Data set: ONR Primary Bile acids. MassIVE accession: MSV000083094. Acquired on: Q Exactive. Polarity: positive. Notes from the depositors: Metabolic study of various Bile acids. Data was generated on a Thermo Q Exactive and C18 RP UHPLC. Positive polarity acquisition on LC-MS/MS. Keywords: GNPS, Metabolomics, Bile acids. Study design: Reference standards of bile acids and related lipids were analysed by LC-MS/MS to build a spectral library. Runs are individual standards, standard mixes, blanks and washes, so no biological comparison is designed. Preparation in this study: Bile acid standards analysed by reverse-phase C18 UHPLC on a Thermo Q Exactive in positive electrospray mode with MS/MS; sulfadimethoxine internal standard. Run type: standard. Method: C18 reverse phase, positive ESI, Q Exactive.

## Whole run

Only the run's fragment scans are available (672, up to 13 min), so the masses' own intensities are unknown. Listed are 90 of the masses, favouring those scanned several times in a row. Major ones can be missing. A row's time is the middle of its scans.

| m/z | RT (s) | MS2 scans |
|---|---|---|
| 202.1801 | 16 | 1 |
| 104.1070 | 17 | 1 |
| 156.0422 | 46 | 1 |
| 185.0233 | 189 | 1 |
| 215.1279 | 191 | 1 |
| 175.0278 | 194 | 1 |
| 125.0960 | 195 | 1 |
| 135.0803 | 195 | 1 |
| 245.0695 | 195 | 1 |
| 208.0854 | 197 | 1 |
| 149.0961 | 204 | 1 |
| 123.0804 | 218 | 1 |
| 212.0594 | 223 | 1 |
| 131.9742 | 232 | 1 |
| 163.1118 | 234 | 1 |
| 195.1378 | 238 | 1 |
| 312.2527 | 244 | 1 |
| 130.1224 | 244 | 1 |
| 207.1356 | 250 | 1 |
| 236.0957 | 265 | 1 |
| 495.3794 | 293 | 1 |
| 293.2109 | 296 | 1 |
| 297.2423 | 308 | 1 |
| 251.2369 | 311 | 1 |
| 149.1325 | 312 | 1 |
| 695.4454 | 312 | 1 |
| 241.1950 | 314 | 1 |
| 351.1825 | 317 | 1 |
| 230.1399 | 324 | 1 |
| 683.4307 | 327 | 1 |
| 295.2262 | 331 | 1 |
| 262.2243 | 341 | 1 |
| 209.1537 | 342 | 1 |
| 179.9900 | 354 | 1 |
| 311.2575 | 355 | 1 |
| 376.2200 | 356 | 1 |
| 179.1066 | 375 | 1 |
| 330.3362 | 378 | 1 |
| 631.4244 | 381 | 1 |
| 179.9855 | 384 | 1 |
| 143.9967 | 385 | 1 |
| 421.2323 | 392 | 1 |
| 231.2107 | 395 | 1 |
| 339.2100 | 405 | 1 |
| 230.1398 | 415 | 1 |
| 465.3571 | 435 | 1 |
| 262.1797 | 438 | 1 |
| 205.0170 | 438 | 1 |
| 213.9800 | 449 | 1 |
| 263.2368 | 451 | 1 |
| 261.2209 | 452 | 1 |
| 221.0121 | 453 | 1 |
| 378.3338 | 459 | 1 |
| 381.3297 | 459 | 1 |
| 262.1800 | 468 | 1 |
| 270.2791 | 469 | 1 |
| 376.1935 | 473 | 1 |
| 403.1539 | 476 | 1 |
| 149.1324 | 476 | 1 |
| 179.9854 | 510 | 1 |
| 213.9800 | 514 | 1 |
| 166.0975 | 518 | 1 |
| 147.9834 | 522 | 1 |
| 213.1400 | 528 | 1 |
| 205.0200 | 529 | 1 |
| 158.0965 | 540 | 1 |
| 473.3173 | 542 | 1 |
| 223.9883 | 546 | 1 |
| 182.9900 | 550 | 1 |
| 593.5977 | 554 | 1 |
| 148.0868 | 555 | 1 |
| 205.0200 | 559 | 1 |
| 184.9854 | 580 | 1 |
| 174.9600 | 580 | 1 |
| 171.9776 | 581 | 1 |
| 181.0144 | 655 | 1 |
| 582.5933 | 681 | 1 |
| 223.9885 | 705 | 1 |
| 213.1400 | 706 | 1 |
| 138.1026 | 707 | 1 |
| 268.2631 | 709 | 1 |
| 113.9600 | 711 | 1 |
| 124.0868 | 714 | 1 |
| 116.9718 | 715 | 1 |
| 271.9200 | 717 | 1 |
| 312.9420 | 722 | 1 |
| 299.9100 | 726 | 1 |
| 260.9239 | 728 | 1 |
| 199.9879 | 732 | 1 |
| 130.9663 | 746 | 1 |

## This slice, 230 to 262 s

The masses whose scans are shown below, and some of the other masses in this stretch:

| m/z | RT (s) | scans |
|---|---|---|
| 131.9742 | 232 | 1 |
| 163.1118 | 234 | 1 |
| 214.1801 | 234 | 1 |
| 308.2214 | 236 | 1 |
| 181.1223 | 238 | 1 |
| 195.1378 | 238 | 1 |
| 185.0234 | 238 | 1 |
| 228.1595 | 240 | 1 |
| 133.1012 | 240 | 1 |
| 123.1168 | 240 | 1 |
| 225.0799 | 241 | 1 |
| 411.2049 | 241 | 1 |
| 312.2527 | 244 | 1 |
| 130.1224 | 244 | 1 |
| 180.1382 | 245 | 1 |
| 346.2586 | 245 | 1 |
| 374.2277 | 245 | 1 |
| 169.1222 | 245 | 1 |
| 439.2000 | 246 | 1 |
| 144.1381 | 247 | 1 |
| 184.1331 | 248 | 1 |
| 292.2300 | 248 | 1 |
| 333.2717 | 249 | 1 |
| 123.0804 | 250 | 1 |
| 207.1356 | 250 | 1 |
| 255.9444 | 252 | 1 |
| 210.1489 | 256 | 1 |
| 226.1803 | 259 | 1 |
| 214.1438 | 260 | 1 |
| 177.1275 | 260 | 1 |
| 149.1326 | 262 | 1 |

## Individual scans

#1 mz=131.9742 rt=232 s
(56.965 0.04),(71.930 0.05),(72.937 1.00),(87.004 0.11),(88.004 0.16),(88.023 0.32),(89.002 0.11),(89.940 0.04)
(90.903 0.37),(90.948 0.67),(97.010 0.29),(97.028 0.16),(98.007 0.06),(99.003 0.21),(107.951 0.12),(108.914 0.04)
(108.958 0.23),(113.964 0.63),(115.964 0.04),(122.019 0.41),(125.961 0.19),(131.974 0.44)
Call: Likely inorganic or metal-containing ion.

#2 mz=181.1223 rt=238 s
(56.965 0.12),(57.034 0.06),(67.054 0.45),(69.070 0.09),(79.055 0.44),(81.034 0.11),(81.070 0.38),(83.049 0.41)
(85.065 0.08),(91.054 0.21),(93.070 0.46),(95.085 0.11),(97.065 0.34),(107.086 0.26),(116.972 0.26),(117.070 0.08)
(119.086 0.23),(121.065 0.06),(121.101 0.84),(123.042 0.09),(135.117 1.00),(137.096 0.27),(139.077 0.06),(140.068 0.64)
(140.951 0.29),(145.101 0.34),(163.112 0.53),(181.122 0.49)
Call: Likely formula C11H16O2 ([M+H]+, ion C11H17O2+).
Ranked candidates for C11H16O2 [M+H]+:
- Dihydroactinidiolide, CC1(C)CCCC2(C)OC(=O)C=C12 (35%)
- 4-(4-methylpent-3-enyl)-2,3-dihydropyran-6-one, CC(C)=CCCC1=CC(=O)OCC1 (5%)
- something else (60%)
Fragment ions:
- 57.034 C3H5O+
- 67.054 C5H7+
- 69.070 C5H9+
- 79.055 C6H7+
- 81.034 C5H5O+
- 81.070 C6H9+
- 83.049 C5H7O+
- 85.065 C5H9O+
- 91.054 C7H7+
- 93.070 C7H9+
- 95.085 C7H11+
- 97.065 C6H9O+
- 107.086 C8H11+
- 117.070 C9H9+
- 119.086 C9H11+
- 121.065 C8H9O+
- 121.101 C9H13+
- 135.117 C10H15+
- 137.096 C9H13O+
- 145.101 C11H13+
- 163.112 C11H15O+
- 181.122 precursor

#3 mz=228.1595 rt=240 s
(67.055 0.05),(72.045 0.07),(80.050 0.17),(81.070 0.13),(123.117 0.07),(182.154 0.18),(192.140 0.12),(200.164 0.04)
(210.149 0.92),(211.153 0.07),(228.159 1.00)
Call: Ion formula C12H22NO3+; adduct and structure open.
Fragment ions:
- 67.055 C5H7+
- 72.045 C3H6NO+
- 80.050 C5H6N+
- 81.070 C6H9+
- 123.117 C9H15+
- 182.154 C11H20NO+
- 200.164 C11H22NO2+
- 210.149 C12H20NO2+
- 228.159 precursor

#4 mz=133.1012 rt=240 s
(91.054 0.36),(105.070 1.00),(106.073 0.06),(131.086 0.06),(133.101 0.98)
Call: Ion formula C10H13+; adduct and structure open.
Fragment ions:
- 91.054 C7H7+
- 105.070 C8H9+
- 133.101 precursor

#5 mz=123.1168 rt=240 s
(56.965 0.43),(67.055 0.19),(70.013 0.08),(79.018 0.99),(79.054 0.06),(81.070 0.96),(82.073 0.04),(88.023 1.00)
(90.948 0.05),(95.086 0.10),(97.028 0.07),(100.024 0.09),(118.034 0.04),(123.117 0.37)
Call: Ion formula probably C9H15+.

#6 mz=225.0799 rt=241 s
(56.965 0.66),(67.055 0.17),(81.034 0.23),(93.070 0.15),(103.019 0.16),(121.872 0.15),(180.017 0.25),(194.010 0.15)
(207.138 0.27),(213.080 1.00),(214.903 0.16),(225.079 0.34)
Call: Low-mass fragments fit 93.070 C7H9+, 81.034 C5H5O+, 67.055 C5H7+.

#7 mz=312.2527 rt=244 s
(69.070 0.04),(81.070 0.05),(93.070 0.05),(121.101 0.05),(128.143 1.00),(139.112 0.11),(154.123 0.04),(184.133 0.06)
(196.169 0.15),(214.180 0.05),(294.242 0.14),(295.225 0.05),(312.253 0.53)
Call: Ion formula C18H34NO3+; adduct and structure open.
Fragment ions:
- 69.070 C5H9+
- 81.070 C6H9+
- 93.070 C7H9+
- 121.101 C9H13+
- 128.143 C8H18N+
- 139.112 C9H15O+
- 154.123 C9H16NO+
- 184.133 C10H18NO2+
- 196.169 C12H22NO+
- 214.180 C12H24NO2+
- 294.242 C18H32NO2+
- 312.253 precursor

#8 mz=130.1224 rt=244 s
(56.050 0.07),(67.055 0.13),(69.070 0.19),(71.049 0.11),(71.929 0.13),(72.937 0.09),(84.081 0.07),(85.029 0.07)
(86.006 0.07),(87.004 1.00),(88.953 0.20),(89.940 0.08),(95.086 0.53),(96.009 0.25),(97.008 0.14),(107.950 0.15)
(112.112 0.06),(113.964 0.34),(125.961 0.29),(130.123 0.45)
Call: Ion formula C7H16NO+; adduct and structure open. Some main peaks are unassigned, so the spectrum may be mixed.

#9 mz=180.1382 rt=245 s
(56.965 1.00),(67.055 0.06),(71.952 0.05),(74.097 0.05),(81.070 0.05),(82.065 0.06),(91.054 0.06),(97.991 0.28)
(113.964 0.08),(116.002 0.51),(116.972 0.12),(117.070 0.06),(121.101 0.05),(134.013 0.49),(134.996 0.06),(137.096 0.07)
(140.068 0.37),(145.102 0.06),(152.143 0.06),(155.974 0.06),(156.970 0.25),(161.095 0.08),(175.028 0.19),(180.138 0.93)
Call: Ion formula C11H18NO+; adduct and structure open. This ion alone may not settle the call. Some main peaks are unassigned, so the spectrum may be mixed.

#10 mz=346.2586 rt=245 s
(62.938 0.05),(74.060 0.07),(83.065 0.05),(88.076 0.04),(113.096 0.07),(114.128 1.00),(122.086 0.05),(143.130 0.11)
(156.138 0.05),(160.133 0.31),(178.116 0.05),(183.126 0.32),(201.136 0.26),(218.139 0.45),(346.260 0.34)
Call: Ranked ion formulas (unconfirmed): C18H36NO5+ 0.87. Assuming C18H36NO5+: assigned product ions: 218.139 C10H20NO4+, 160.133 C8H18NO2+, 156.138 C9H18NO+, 114.128 C7H16N+, 113.096 C7H13O+, 88.076 C4H10NO+, 74.060 C3H8NO+.

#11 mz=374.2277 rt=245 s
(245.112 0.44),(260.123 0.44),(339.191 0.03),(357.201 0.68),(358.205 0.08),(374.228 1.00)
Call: Formula C17H31N3O6 ([M+H]+), rings plus double bonds: 4. No structure assigned.
Fragment ions:
- 245.112 C10H17N2O5+
- 260.123 C10H18N3O5+
- 339.191 C17H27N2O5+
- 357.201 C17H29N2O6+
- 374.228 precursor

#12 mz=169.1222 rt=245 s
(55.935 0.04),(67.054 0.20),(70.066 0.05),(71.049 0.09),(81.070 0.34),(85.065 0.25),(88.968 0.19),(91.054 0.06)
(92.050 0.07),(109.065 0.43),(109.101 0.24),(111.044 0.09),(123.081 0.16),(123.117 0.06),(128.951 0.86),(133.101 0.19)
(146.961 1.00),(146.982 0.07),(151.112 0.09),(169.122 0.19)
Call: Likely formula C10H16O2 ([M+H]+, ion C10H17O2+). Some main peaks are unassigned, so the spectrum may be mixed.

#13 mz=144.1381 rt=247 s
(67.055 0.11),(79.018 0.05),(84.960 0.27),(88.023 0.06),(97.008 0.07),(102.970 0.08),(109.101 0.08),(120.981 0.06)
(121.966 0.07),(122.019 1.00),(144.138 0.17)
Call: Ion formula C8H18NO+; adduct and structure open. Some main peaks are unassigned, so the spectrum may be mixed.

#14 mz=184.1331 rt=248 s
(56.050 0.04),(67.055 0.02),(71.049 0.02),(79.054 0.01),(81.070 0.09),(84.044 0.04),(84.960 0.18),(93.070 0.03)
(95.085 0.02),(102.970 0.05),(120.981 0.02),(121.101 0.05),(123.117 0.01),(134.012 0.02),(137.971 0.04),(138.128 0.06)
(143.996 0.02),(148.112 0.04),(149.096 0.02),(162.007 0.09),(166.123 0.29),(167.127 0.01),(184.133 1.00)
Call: Ion formula C10H18NO2+; adduct and structure open.
Fragment ions:
- 56.050 C3H6N+
- 67.055 C5H7+
- 71.049 C4H7O+
- 79.054 C6H7+
- 81.070 C6H9+
- 84.044 C4H6NO+
- 93.070 C7H9+
- 95.085 C7H11+
- 121.101 C9H13+
- 123.117 C9H15+
- 138.128 C9H16N+
- 148.112 C10H14N+
- 149.096 C10H13O+
- 166.123 C10H16NO+
- 184.133 precursor

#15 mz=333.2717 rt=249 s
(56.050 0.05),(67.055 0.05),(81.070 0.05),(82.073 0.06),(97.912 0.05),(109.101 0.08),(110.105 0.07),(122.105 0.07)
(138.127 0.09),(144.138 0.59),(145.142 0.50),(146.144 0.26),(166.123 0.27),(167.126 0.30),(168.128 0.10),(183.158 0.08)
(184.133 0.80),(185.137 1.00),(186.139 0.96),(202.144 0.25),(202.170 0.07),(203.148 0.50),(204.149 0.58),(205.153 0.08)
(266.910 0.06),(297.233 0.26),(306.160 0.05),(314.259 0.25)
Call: Low-mass fragments fit 109.101 C8H13+, 81.070 C6H9+.

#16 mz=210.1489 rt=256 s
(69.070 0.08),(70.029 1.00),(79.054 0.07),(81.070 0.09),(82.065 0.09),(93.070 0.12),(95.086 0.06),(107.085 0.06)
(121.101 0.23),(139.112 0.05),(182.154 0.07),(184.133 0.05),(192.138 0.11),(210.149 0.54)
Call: Ion formula C12H20NO2+; adduct and structure open.
Fragment ions:
- 69.070 C5H9+
- 70.029 C3H4NO+
- 79.054 C6H7+
- 81.070 C6H9+
- 82.065 C5H8N+
- 93.070 C7H9+
- 95.086 C7H11+
- 107.085 C8H11+
- 121.101 C9H13+
- 139.112 C9H15O+
- 182.154 C11H20NO+
- 184.133 C10H18NO2+
- 192.138 C12H18NO+
- 210.149 precursor

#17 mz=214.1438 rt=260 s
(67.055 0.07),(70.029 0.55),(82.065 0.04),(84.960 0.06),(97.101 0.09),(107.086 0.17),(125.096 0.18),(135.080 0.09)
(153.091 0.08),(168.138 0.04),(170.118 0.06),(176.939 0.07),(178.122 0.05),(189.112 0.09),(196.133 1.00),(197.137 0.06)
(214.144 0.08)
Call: Ion formula C11H20NO3+; adduct and structure open.
Fragment ions:
- 67.055 C5H7+
- 70.029 C3H4NO+
- 82.065 C5H8N+
- 97.101 C7H13+
- 107.086 C8H11+
- 125.096 C8H13O+
- 135.080 C9H11O+
- 153.091 C9H13O2+
- 168.138 C10H18NO+
- 170.118 C9H16NO2+
- 178.122 C11H16NO+
- 196.133 C11H18NO2+
- 214.144 precursor

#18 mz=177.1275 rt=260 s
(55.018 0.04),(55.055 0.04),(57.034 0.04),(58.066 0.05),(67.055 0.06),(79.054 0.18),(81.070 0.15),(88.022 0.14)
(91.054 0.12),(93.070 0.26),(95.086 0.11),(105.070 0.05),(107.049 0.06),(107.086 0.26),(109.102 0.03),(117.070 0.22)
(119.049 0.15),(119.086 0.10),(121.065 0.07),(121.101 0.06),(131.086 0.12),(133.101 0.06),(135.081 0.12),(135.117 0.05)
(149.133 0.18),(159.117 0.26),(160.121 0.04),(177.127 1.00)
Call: Ion formula C12H17O+; adduct and structure open.
Fragment ions:
- 55.018 C3H3O+
- 55.055 C4H7+
- 57.034 C3H5O+
- 67.055 C5H7+
- 79.054 C6H7+
- 81.070 C6H9+
- 91.054 C7H7+
- 93.070 C7H9+
- 95.086 C7H11+
- 105.070 C8H9+
- 107.049 C7H7O+
- 107.086 C8H11+
- 109.102 C8H13+
- 117.070 C9H9+
- 119.049 C8H7O+
- 119.086 C9H11+
- 121.065 C8H9O+
- 121.101 C9H13+
- 131.086 C10H11+
- 133.101 C10H13+
- 135.081 C9H11O+
- 135.117 C10H15+
- 149.133 C11H17+
- 159.117 C12H15+
- 177.127 precursor

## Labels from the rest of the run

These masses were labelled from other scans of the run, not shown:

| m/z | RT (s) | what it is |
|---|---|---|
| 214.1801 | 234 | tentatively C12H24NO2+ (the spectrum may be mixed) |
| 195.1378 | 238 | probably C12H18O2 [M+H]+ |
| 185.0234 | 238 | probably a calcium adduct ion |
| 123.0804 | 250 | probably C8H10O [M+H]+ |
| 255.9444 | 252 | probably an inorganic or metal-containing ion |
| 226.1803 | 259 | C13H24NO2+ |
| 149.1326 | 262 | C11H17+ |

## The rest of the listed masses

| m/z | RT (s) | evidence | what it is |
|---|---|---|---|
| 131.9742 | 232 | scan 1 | probably an inorganic or metal-containing ion |
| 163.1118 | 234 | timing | probably [M+H-H2O]+ of the molecule that gives 181.1223 (C11H16O2) |
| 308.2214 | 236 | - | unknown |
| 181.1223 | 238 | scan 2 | probably C11H16O2 [M+H]+ |
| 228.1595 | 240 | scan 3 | C12H22NO3+ |
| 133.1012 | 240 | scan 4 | C10H13+ |
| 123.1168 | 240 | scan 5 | tentatively C9H15+ |
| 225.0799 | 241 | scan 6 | unknown |
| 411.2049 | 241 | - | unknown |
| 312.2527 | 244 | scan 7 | C18H34NO3+ |
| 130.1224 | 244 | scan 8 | probably C7H16NO+ (the spectrum may be mixed) |
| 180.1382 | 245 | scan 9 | probably C11H18NO+ (the spectrum may be mixed) |
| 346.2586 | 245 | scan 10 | unknown |
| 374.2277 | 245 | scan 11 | probably C17H31N3O6 [M+H]+ |
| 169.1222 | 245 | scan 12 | probably C10H16O2 [M+H]+ (the spectrum may be mixed) |
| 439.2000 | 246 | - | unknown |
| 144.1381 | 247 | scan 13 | probably C8H18NO+ (the spectrum may be mixed) |
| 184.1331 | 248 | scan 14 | C10H18NO2+ |
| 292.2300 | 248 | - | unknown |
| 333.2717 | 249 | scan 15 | unknown |
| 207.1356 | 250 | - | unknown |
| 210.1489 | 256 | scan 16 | C12H20NO2+ |
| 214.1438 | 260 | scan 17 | C11H20NO3+ |
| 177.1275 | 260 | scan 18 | C12H17O+ |

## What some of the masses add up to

- At 238 s, 2 masses probably come from one molecule, C11H16O2: 181.1223 [M+H]+ and 163.1118 [M+H-H2O]+.